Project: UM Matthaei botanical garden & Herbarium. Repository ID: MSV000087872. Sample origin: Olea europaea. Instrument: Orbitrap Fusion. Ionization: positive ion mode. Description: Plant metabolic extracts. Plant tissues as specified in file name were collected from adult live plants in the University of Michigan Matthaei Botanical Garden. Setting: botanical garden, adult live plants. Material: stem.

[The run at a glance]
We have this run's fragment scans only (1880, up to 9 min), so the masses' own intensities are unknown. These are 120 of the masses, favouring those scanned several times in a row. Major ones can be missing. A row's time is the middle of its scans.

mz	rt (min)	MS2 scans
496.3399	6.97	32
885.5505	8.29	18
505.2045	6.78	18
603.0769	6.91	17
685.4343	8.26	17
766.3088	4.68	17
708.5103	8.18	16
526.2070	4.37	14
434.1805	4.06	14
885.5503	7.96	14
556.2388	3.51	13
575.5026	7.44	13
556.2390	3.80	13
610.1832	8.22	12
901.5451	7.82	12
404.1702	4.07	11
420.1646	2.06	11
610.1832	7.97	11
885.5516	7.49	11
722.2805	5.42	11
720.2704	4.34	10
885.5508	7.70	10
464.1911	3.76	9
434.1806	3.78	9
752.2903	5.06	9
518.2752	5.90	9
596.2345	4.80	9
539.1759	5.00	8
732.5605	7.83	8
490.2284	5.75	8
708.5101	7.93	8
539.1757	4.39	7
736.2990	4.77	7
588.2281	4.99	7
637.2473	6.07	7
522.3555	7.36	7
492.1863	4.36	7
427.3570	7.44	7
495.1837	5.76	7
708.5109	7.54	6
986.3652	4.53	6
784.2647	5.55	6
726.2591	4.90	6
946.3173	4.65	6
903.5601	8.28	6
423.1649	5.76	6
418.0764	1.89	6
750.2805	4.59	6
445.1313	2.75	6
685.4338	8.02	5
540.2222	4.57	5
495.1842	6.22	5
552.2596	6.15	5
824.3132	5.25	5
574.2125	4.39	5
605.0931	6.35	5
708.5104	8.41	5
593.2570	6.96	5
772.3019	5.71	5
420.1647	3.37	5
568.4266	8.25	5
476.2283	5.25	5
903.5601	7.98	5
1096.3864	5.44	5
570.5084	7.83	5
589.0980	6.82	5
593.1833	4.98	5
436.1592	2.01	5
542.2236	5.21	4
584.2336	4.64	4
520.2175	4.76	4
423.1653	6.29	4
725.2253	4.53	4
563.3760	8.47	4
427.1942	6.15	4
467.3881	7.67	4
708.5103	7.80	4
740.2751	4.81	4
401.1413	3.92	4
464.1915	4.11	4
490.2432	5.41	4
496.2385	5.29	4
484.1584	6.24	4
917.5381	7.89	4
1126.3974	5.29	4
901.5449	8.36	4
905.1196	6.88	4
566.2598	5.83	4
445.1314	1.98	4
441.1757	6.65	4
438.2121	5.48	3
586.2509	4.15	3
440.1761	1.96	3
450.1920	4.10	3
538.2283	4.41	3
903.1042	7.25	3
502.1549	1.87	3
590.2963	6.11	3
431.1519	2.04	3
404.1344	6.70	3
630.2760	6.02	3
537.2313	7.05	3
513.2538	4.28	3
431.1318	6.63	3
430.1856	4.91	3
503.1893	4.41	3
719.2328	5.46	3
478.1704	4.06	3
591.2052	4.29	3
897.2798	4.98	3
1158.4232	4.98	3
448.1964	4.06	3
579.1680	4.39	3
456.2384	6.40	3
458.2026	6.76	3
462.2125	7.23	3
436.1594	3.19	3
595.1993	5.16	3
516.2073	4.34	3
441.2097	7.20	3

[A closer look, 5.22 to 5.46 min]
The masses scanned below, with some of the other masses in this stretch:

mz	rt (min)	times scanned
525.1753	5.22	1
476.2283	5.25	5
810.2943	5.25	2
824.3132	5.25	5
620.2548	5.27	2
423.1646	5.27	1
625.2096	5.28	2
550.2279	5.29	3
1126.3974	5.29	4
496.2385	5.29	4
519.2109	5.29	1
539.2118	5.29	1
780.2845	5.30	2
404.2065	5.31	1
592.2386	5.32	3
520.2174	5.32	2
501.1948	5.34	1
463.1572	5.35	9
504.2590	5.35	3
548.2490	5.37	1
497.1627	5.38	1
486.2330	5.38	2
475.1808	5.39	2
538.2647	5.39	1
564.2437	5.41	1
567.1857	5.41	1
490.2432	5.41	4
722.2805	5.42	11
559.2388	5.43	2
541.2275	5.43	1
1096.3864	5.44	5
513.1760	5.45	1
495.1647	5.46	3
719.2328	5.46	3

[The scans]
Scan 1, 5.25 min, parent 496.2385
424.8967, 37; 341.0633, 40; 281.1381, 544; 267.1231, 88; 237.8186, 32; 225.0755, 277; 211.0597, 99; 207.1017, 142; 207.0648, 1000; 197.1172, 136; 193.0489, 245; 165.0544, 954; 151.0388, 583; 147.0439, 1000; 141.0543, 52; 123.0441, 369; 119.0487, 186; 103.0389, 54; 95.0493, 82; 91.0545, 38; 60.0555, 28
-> Likely formula C21H34O12 ([M+NH4]+, ion C21H38NO12+).
Chance of each structure for C21H34O12 [M+NH4]+: CCCCOC(=O)CC1C(C(=O)OC)=COC(OC2OC(CO)C(O)C(O)C2O)C1C(C)O (in silico) (14%); CCCCOC(C)C1C(OC2OC(CO)C(O)C(O)C2O)OC=C(C(=O)OC)C1CC(=O)O (in silico) (3%); other (83%)
Assigned peaks: 95.0493 = C6H7O+; 103.0389 = C4H7O3+; 119.0487 = C8H7O+; 123.0441 = C7H7O2+; 141.0543 = C7H9O3+; 147.0439 = C9H7O2+; 151.0388 = C8H7O3+; 165.0544 = C9H9O3+; 193.0489 = C10H9O4+; 197.1172 = C11H17O3+; 207.0648 = C11H11O4+; 207.1017 = C12H15O3+; 211.0597 = C10H11O5+; 225.0755 = C11H13O5+; 267.1231 = C14H19O5+

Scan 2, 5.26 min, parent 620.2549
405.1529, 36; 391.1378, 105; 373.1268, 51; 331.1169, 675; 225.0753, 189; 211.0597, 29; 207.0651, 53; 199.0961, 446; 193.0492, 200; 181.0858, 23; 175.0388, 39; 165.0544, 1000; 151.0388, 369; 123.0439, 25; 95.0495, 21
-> Likely formula C27H38O15 ([M+NH4]+, ion C27H42NO15+).
Chance of each structure for C27H38O15 [M+NH4]+: CC=C1C(OC2OC(CO)C(O)C(O)C2O)OC=C(C(=O)OC)C1CC(=O)OCC(C(=O)O)C1CCC(C)C1C(=O)O (38%); other (62%)
Assigned peaks: 151.0388 = C8H7O3+; 165.0544 = C9H9O3+; 193.0492 = C10H9O4+; 199.0961 = C10H15O4+; 207.0651 = C11H11O4+; 225.0753 = C11H13O5+; 331.1169 = C18H19O6+

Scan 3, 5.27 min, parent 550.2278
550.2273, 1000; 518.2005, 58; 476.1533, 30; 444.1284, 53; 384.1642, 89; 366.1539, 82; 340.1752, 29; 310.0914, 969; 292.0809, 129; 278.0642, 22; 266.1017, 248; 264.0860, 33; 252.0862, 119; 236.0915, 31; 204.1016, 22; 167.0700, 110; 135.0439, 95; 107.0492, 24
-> Best ion formula, uncertain: C27H36NO11+. This scan alone may not settle the call.
Assigned peaks: 135.0439 = C8H7O2+; 167.0700 = C9H11O3+; 252.0862 = C12H14NO5+; 266.1017 = C13H16NO5+; 292.0809 = C14H14NO6+; 310.0914 = C14H16NO7+; 366.1539 = C18H24NO7+; 384.1642 = C18H26NO8+; 518.2005 = C26H32NO10+; 550.2273 = precursor

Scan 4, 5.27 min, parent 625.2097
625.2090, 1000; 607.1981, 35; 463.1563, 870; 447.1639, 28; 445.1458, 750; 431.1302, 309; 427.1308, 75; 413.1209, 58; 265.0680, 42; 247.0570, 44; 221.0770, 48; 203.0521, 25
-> Comes out with scan 2, and together they fit one molecule, C27H38O15, as [M+NH4]+ there and [M+Na]+ here. The ion is then C27H38NaO15+.
Chance of each structure for C27H38O15 [M+Na]+: CC=C1C(OC2OC(CO)C(O)C(O)C2O)OC=C(C(=O)OC)C1CC(=O)OCC(C(=O)O)C1CCC(C)C1C(=O)O (32%); other (68%)
Assigned peaks: 247.0570 = C11H12NaO5+; 265.0680 = C11H14NaO6+; 413.1209 = C20H22NaO8+; 431.1302 = C20H24NaO9+; 445.1458 = C21H26NaO9+; 463.1563 = C21H28NaO10+; 607.1981 = C27H36NaO14+; 625.2090 = precursor

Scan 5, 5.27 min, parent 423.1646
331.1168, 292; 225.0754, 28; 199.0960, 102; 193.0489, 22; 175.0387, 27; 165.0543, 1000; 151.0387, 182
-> Composition C21H27O9+; not identified further.
Assigned peaks: 151.0387 = C8H7O3+; 165.0543 = C9H9O3+; 199.0960 = C10H15O4+; 331.1168 = C18H19O6+

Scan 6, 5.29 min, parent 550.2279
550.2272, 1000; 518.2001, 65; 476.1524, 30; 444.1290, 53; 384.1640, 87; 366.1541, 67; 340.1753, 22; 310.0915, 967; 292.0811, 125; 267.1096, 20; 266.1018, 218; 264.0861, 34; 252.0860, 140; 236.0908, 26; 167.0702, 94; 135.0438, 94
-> Best ion formula, uncertain: C27H36NO11+. This scan alone may not settle the call.
Assigned peaks: 135.0438 = C8H7O2+; 167.0702 = C9H11O3+; 252.0860 = C12H14NO5+; 266.1018 = C13H16NO5+; 292.0811 = C14H14NO6+; 310.0915 = C14H16NO7+; 366.1541 = C18H24NO7+; 384.1640 = C18H26NO8+; 518.2001 = C26H32NO10+; 550.2272 = precursor

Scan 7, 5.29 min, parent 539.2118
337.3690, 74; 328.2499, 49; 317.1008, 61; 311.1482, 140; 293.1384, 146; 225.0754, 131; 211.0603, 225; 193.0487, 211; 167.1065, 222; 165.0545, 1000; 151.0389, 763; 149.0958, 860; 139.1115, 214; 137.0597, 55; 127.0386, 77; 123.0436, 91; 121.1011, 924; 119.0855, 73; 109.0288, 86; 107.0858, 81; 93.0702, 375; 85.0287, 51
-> Likely formula C26H34O12 ([M+H]+, ion C26H35O12+).
Assigned peaks: 85.0287 = C4H5O2+; 93.0702 = C7H9+; 107.0858 = C8H11+; 109.0288 = C6H5O2+; 119.0855 = C9H11+; 121.1011 = C9H13+; 123.0436 = C7H7O2+; 127.0386 = C6H7O3+; 137.0597 = C8H9O2+; 139.1115 = C9H15O+; 149.0958 = C10H13O+; 151.0389 = C8H7O3+; 165.0545 = C9H9O3+; 167.1065 = C10H15O2+; 193.0487 = C10H9O4+; 211.0603 = C10H11O5+; 225.0754 = C11H13O5+; 293.1384 = C16H21O5+; 311.1482 = C16H23O6+; 317.1008 = C17H17O6+

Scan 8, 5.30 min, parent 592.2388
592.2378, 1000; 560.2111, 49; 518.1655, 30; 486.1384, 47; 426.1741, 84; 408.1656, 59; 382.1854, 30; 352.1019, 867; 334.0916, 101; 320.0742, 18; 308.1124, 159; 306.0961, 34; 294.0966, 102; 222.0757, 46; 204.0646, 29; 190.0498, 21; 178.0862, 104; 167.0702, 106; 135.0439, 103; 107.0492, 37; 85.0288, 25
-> Best ion formula, uncertain: C29H38NO12+. This scan alone may not settle the call.
Assigned peaks: 107.0492 = C7H7O+; 135.0439 = C8H7O2+; 167.0702 = C9H11O3+; 178.0862 = C10H12NO2+; 222.0757 = C11H12NO4+; 294.0966 = C14H16NO6+; 308.1124 = C15H18NO6+; 334.0916 = C16H16NO7+; 352.1019 = C16H18NO8+; 408.1656 = C20H26NO8+; 426.1741 = C20H28NO9+; 560.2111 = C28H34NO11+; 592.2378 = precursor

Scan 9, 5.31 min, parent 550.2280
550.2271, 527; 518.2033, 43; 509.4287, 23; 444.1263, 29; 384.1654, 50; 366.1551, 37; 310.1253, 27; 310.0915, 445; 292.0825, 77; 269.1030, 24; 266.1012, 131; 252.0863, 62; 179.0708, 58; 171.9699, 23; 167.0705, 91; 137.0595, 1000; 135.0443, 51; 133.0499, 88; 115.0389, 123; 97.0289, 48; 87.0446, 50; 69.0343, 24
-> Best ion formula, uncertain: C27H36NO11+.
Assigned peaks: 87.0446 = C4H7O2+; 97.0289 = C5H5O2+; 115.0389 = C5H7O3+; 133.0499 = C5H9O4+; 135.0443 = C8H7O2+; 137.0595 = C8H9O2+; 167.0705 = C9H11O3+; 179.0708 = C10H11O3+; 252.0863 = C12H14NO5+; 266.1012 = C13H16NO5+; 310.0915 = C14H16NO7+; 384.1654 = C18H26NO8+; 518.2033 = C26H32NO10+; 550.2271 = precursor

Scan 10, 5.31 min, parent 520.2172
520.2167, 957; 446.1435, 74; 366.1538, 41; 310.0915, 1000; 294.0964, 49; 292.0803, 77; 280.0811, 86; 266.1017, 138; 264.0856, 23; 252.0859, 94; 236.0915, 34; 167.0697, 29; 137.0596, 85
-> Best ion formula, uncertain: C26H34NO10+. This ion alone may not settle the call.
Assigned peaks: 137.0596 = C8H9O2+; 252.0859 = C12H14NO5+; 266.1017 = C13H16NO5+; 280.0811 = C13H14NO6+; 292.0803 = C14H14NO6+; 294.0964 = C14H16NO6+; 310.0915 = C14H16NO7+; 366.1538 = C18H24NO7+; 446.1435 = C22H24NO9+; 520.2167 = precursor

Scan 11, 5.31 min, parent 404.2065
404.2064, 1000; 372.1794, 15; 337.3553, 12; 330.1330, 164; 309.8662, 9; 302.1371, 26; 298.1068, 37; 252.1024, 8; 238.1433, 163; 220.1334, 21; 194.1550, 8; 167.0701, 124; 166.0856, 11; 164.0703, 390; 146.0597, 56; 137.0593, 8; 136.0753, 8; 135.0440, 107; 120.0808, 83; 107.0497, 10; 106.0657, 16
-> Composition C22H30NO6+; not identified further.
Assigned peaks: 106.0657 = C7H8N+; 120.0808 = C8H10N+; 135.0440 = C8H7O2+; 146.0597 = C9H8NO+; 164.0703 = C9H10NO2+; 167.0701 = C9H11O3+; 220.1334 = C13H18NO2+; 238.1433 = C13H20NO3+; 302.1371 = C17H20NO4+; 330.1330 = C18H20NO5+; 404.2064 = precursor

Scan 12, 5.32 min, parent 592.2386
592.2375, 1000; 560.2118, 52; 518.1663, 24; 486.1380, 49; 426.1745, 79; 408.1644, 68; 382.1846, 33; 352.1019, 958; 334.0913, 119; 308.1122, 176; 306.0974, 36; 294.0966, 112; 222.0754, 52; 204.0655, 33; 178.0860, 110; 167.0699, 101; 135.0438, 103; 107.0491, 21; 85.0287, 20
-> Best ion formula, uncertain: C29H38NO12+. This scan alone may not settle the call.
Assigned peaks: 135.0438 = C8H7O2+; 167.0699 = C9H11O3+; 178.0860 = C10H12NO2+; 222.0754 = C11H12NO4+; 294.0966 = C14H16NO6+; 308.1122 = C15H18NO6+; 334.0913 = C16H16NO7+; 352.1019 = C16H18NO8+; 408.1644 = C20H26NO8+; 426.1745 = C20H28NO9+; 560.2118 = C28H34NO11+; 592.2375 = precursor

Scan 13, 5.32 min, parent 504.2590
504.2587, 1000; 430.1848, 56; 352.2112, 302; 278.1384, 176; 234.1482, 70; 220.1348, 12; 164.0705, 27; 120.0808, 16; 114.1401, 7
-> Likely formula C27H37NO8 ([M+H]+, ion C27H38NO8+). Likely class: Benzene and substituted derivatives.
Assigned peaks: 120.0808 = C8H10N+; 164.0705 = C9H10NO2+; 234.1482 = C14H20NO2+; 278.1384 = C15H20NO4+; 352.2112 = C19H30NO5+; 430.1848 = C23H28NO7+; 504.2587 = precursor

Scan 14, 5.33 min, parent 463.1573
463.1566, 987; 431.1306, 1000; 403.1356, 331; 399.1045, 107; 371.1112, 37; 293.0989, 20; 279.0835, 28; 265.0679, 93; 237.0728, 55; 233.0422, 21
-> Likely formula C21H28O10 ([M+Na]+, ion C21H28NaO10+).
Chance of each structure for C21H28O10 [M+Na]+: COC(=O)C1=COC(C)C(C(O)OC)C1CC(=O)OCC(OC)c1ccc(O)c(O)c1 (in silico) (7%); COc1cc(C(O)C(CO)Oc2c(OC)cc(C(O)C(O)CO)cc2OC)ccc1O (4%); other (89%)
Assigned peaks: 237.0728 = C10H14NaO5+; 265.0679 = C11H14NaO6+; 403.1356 = C19H24NaO8+; 431.1306 = C20H24NaO9+; 463.1566 = precursor

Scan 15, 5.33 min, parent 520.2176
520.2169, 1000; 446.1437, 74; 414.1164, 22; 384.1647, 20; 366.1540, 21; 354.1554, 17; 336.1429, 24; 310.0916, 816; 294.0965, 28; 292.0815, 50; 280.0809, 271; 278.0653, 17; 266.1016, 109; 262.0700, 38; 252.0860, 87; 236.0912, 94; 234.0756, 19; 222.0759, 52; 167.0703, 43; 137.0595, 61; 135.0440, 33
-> Ranked ion formulas (unconfirmed): C26H34NO10+, score 0.86. If C26H34NO10+: assigned product ions: 446.1437 C22H24NO9+, 310.0916 C14H16NO7+, 292.0815 C14H14NO6+, 280.0809 C13H14NO6+, 266.1016 C13H16NO5+, 262.0700 C13H12NO5+, 252.0860 C12H14NO5+, 236.0912 C12H14NO4+, 222.0759 C11H12NO4+, 167.0703 C9H11O3+, 137.0595 C8H9O2+. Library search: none.

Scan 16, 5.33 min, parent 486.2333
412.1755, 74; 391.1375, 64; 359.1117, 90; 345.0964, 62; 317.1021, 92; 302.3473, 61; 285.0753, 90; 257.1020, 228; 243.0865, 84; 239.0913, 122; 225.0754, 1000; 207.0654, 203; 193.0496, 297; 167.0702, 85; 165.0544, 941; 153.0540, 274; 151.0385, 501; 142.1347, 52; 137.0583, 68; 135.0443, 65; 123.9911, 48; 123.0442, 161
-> By mass alone: 167.0702 C9H11O3+, 123.0442 C7H7O2+. No confident formula. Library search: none.

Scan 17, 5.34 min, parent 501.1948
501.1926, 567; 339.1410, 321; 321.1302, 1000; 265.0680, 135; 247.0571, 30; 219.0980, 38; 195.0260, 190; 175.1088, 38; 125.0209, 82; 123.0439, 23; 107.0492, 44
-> Elutes with scan 1, and the two masses fit one molecule, C21H34O12, as [M+NH4]+ there and [M+Na]+ here. That would make the ion C21H34NaO12+.
Assigned peaks: 107.0492 = C7H7O+; 125.0209 = C4H6NaO3+; 195.0260 = C7H8NaO5+; 265.0680 = C11H14NaO6+; 321.1302 = C15H22NaO6+; 339.1410 = C15H24NaO7+; 501.1926 = precursor

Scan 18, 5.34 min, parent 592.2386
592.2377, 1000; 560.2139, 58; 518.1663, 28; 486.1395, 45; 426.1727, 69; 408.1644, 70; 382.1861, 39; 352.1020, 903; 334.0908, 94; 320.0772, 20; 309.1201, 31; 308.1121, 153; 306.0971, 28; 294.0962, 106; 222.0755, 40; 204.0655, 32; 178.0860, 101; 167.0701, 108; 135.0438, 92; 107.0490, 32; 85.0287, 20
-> Best ion formula, uncertain: C29H38NO12+. This scan alone may not settle the call.
Assigned peaks: 135.0438 = C8H7O2+; 167.0701 = C9H11O3+; 178.0860 = C10H12NO2+; 222.0755 = C11H12NO4+; 294.0962 = C14H16NO6+; 308.1121 = C15H18NO6+; 334.0908 = C16H16NO7+; 352.1020 = C16H18NO8+; 382.1861 = C19H28NO7+; 408.1644 = C20H26NO8+; 560.2139 = C28H34NO11+; 592.2377 = precursor

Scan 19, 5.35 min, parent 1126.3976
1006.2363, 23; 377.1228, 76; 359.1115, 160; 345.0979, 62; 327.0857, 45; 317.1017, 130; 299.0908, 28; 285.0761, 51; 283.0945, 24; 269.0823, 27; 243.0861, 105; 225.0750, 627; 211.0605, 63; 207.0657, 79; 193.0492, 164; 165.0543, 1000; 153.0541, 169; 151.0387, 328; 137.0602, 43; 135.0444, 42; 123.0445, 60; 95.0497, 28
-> By mass alone: 153.0541 C8H9O3+, 123.0445 C7H7O2+. No confident formula. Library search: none.

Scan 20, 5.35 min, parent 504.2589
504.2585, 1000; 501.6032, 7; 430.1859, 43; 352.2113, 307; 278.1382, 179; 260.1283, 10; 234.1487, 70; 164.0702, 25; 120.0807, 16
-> Likely formula C27H37NO8 ([M+H]+, ion C27H38NO8+). Likely class: Benzene and substituted derivatives.
Assigned peaks: 120.0807 = C8H10N+; 164.0702 = C9H10NO2+; 234.1487 = C14H20NO2+; 278.1382 = C15H20NO4+; 352.2113 = C19H30NO5+; 430.1859 = C23H28NO7+; 504.2585 = precursor

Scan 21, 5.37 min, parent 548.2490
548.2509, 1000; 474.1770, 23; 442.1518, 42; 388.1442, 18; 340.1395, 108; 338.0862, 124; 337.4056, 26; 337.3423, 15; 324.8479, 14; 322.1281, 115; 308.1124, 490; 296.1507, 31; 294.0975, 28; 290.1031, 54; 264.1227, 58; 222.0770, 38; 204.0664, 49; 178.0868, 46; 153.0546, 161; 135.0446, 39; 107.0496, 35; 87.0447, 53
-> By mass alone: 153.0546 C8H9O3+, 107.0496 C7H7O+. No confident formula. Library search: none.

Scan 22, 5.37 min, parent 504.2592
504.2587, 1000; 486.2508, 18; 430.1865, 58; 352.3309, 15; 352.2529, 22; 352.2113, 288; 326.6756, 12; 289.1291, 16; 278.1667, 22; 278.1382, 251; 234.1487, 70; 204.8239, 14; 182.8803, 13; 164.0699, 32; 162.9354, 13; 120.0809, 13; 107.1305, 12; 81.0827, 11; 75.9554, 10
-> Likely formula C27H37NO8 ([M+H]+, ion C27H38NO8+).
Assigned peaks: 120.0809 = C8H10N+; 164.0699 = C9H10NO2+; 234.1487 = C14H20NO2+; 278.1382 = C15H20NO4+; 352.2113 = C19H30NO5+; 430.1865 = C23H28NO7+; 504.2587 = precursor

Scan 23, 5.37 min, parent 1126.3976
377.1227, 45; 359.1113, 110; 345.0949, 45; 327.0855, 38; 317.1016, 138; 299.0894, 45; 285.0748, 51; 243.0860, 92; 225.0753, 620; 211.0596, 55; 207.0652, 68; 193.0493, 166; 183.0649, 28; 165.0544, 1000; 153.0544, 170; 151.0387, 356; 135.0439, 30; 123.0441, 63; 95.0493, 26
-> By mass alone: 153.0544 C8H9O3+, 123.0441 C7H7O2+. No confident formula. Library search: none.

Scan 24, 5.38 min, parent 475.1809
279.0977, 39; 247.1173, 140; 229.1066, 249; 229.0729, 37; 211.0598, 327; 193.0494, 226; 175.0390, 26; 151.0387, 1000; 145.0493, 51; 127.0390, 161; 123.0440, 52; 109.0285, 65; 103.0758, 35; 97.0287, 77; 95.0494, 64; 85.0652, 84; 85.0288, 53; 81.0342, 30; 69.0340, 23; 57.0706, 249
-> Likely formula C21H30O12 ([M+H]+, ion C21H31O12+).
Assigned peaks: 57.0706 = C4H9+; 85.0288 = C4H5O2+; 85.0652 = C5H9O+; 95.0494 = C6H7O+; 97.0287 = C5H5O2+; 109.0285 = C6H5O2+; 123.0440 = C7H7O2+; 127.0390 = C6H7O3+; 145.0493 = C6H9O4+; 151.0387 = C8H7O3+; 193.0494 = C10H9O4+; 211.0598 = C10H11O5+; 229.1066 = C11H17O5+; 247.1173 = C11H19O6+

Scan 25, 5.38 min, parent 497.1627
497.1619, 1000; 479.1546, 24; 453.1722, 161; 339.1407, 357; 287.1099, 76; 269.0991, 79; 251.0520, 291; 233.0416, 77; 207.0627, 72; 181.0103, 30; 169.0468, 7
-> Appears at about the same time as scan 24, and together they fit one molecule, C21H30O12, as [M+H]+ there and [M+Na]+ here. So this ion is probably C21H30NaO12+.
Assigned peaks: 181.0103 = C6H6NaO5+; 207.0627 = C9H12NaO4+; 233.0416 = C10H10NaO5+; 251.0520 = C10H12NaO6+; 269.0991 = C11H18NaO6+; 287.1099 = C11H20NaO7+; 339.1407 = C15H24NaO7+; 453.1722 = C20H30NaO10+; 497.1619 = precursor

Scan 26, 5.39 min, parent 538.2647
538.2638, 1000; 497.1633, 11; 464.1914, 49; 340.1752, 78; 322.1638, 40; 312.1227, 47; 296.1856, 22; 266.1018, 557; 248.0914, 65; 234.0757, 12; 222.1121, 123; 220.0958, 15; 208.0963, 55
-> Precursor ion composition C27H40NO10+; no structure assigned.
Assigned peaks: 208.0963 = C11H14NO3+; 222.1121 = C12H16NO3+; 248.0914 = C13H14NO4+; 266.1018 = C13H16NO5+; 322.1638 = C17H24NO5+; 340.1752 = C17H26NO6+; 464.1914 = C23H30NO9+; 538.2638 = precursor

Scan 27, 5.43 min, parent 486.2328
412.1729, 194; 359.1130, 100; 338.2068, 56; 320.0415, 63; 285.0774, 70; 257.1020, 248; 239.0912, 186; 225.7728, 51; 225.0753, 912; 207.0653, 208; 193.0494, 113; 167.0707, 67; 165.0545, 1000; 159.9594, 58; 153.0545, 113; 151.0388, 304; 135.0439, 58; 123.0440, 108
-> Ranked ion formulas (unconfirmed): C23H36NO10+, score 0.83. The first would be C23H32O10 as [M+NH4]+. If C23H36NO10+: peaks explained: 257.1020 C12H17O6+, 239.0912 C12H15O5+, 225.0753 C11H13O5+, 207.0653 C11H11O4+, 193.0494 C10H9O4+, 167.0707 C9H11O3+, 165.0545 C9H9O3+, 153.0545 C8H9O3+, 151.0388 C8H7O3+, 135.0439 C8H7O2+, 123.0440 C7H7O2+. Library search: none.

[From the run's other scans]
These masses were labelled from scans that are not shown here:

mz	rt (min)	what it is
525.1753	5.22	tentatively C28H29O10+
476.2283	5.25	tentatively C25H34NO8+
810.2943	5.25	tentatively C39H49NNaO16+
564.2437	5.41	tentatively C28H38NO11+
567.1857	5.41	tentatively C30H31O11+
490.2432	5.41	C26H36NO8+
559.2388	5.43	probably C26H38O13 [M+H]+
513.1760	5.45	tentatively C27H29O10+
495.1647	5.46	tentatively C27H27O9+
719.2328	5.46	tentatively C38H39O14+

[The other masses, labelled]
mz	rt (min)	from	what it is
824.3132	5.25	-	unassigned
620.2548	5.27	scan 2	probably C27H38O15 [M+NH4]+
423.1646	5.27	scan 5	C21H27O9+
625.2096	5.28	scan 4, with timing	probably [M+Na]+ of the molecule that gives 620.2548 (C27H38O15)
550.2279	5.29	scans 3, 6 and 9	tentatively C27H36NO11+
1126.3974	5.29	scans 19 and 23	unassigned
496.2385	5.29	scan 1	probably C21H34O12 [M+NH4]+
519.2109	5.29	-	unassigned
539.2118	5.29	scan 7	probably C26H34O12 [M+H]+
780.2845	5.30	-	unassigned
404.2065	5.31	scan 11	C22H30NO6+
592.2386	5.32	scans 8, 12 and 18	tentatively C29H38NO12+
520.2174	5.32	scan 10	tentatively C26H34NO10+
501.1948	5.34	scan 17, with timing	probably [M+Na]+ of the molecule that gives 496.2385 (C21H34O12)
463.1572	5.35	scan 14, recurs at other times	probably C21H28O10 [M+Na]+ (perhaps background, or a peak's tail)
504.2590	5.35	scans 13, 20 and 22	probably C27H37NO8 [M+H]+
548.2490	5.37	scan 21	unassigned
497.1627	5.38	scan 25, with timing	probably [M+Na]+ of the molecule that gives 475.1808 (C21H30O12)
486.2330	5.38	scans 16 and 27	unassigned
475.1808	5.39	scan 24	probably C21H30O12 [M+H]+
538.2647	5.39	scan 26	C27H40NO10+
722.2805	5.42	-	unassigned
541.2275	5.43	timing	probably [M+H-H2O]+ of the molecule that gives 559.2388 (C26H38O13)
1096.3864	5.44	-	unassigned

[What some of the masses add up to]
- At 5.27 min, 2 masses probably come from one molecule, C27H38O15: 620.2548 [M+NH4]+ and 625.2096 [M+Na]+.
- At 5.29 min, 2 masses probably come from one molecule, C21H34O12: 496.2385 [M+NH4]+ and 501.1948 [M+Na]+.
- At 5.39 min, 2 masses probably come from one molecule, C21H30O12: 475.1808 [M+H]+ and 497.1627 [M+Na]+.
- At 5.43 min, 2 masses probably come from one molecule, C26H38O13: 559.2388 [M+H]+ and 541.2275 [M+H-H2O]+.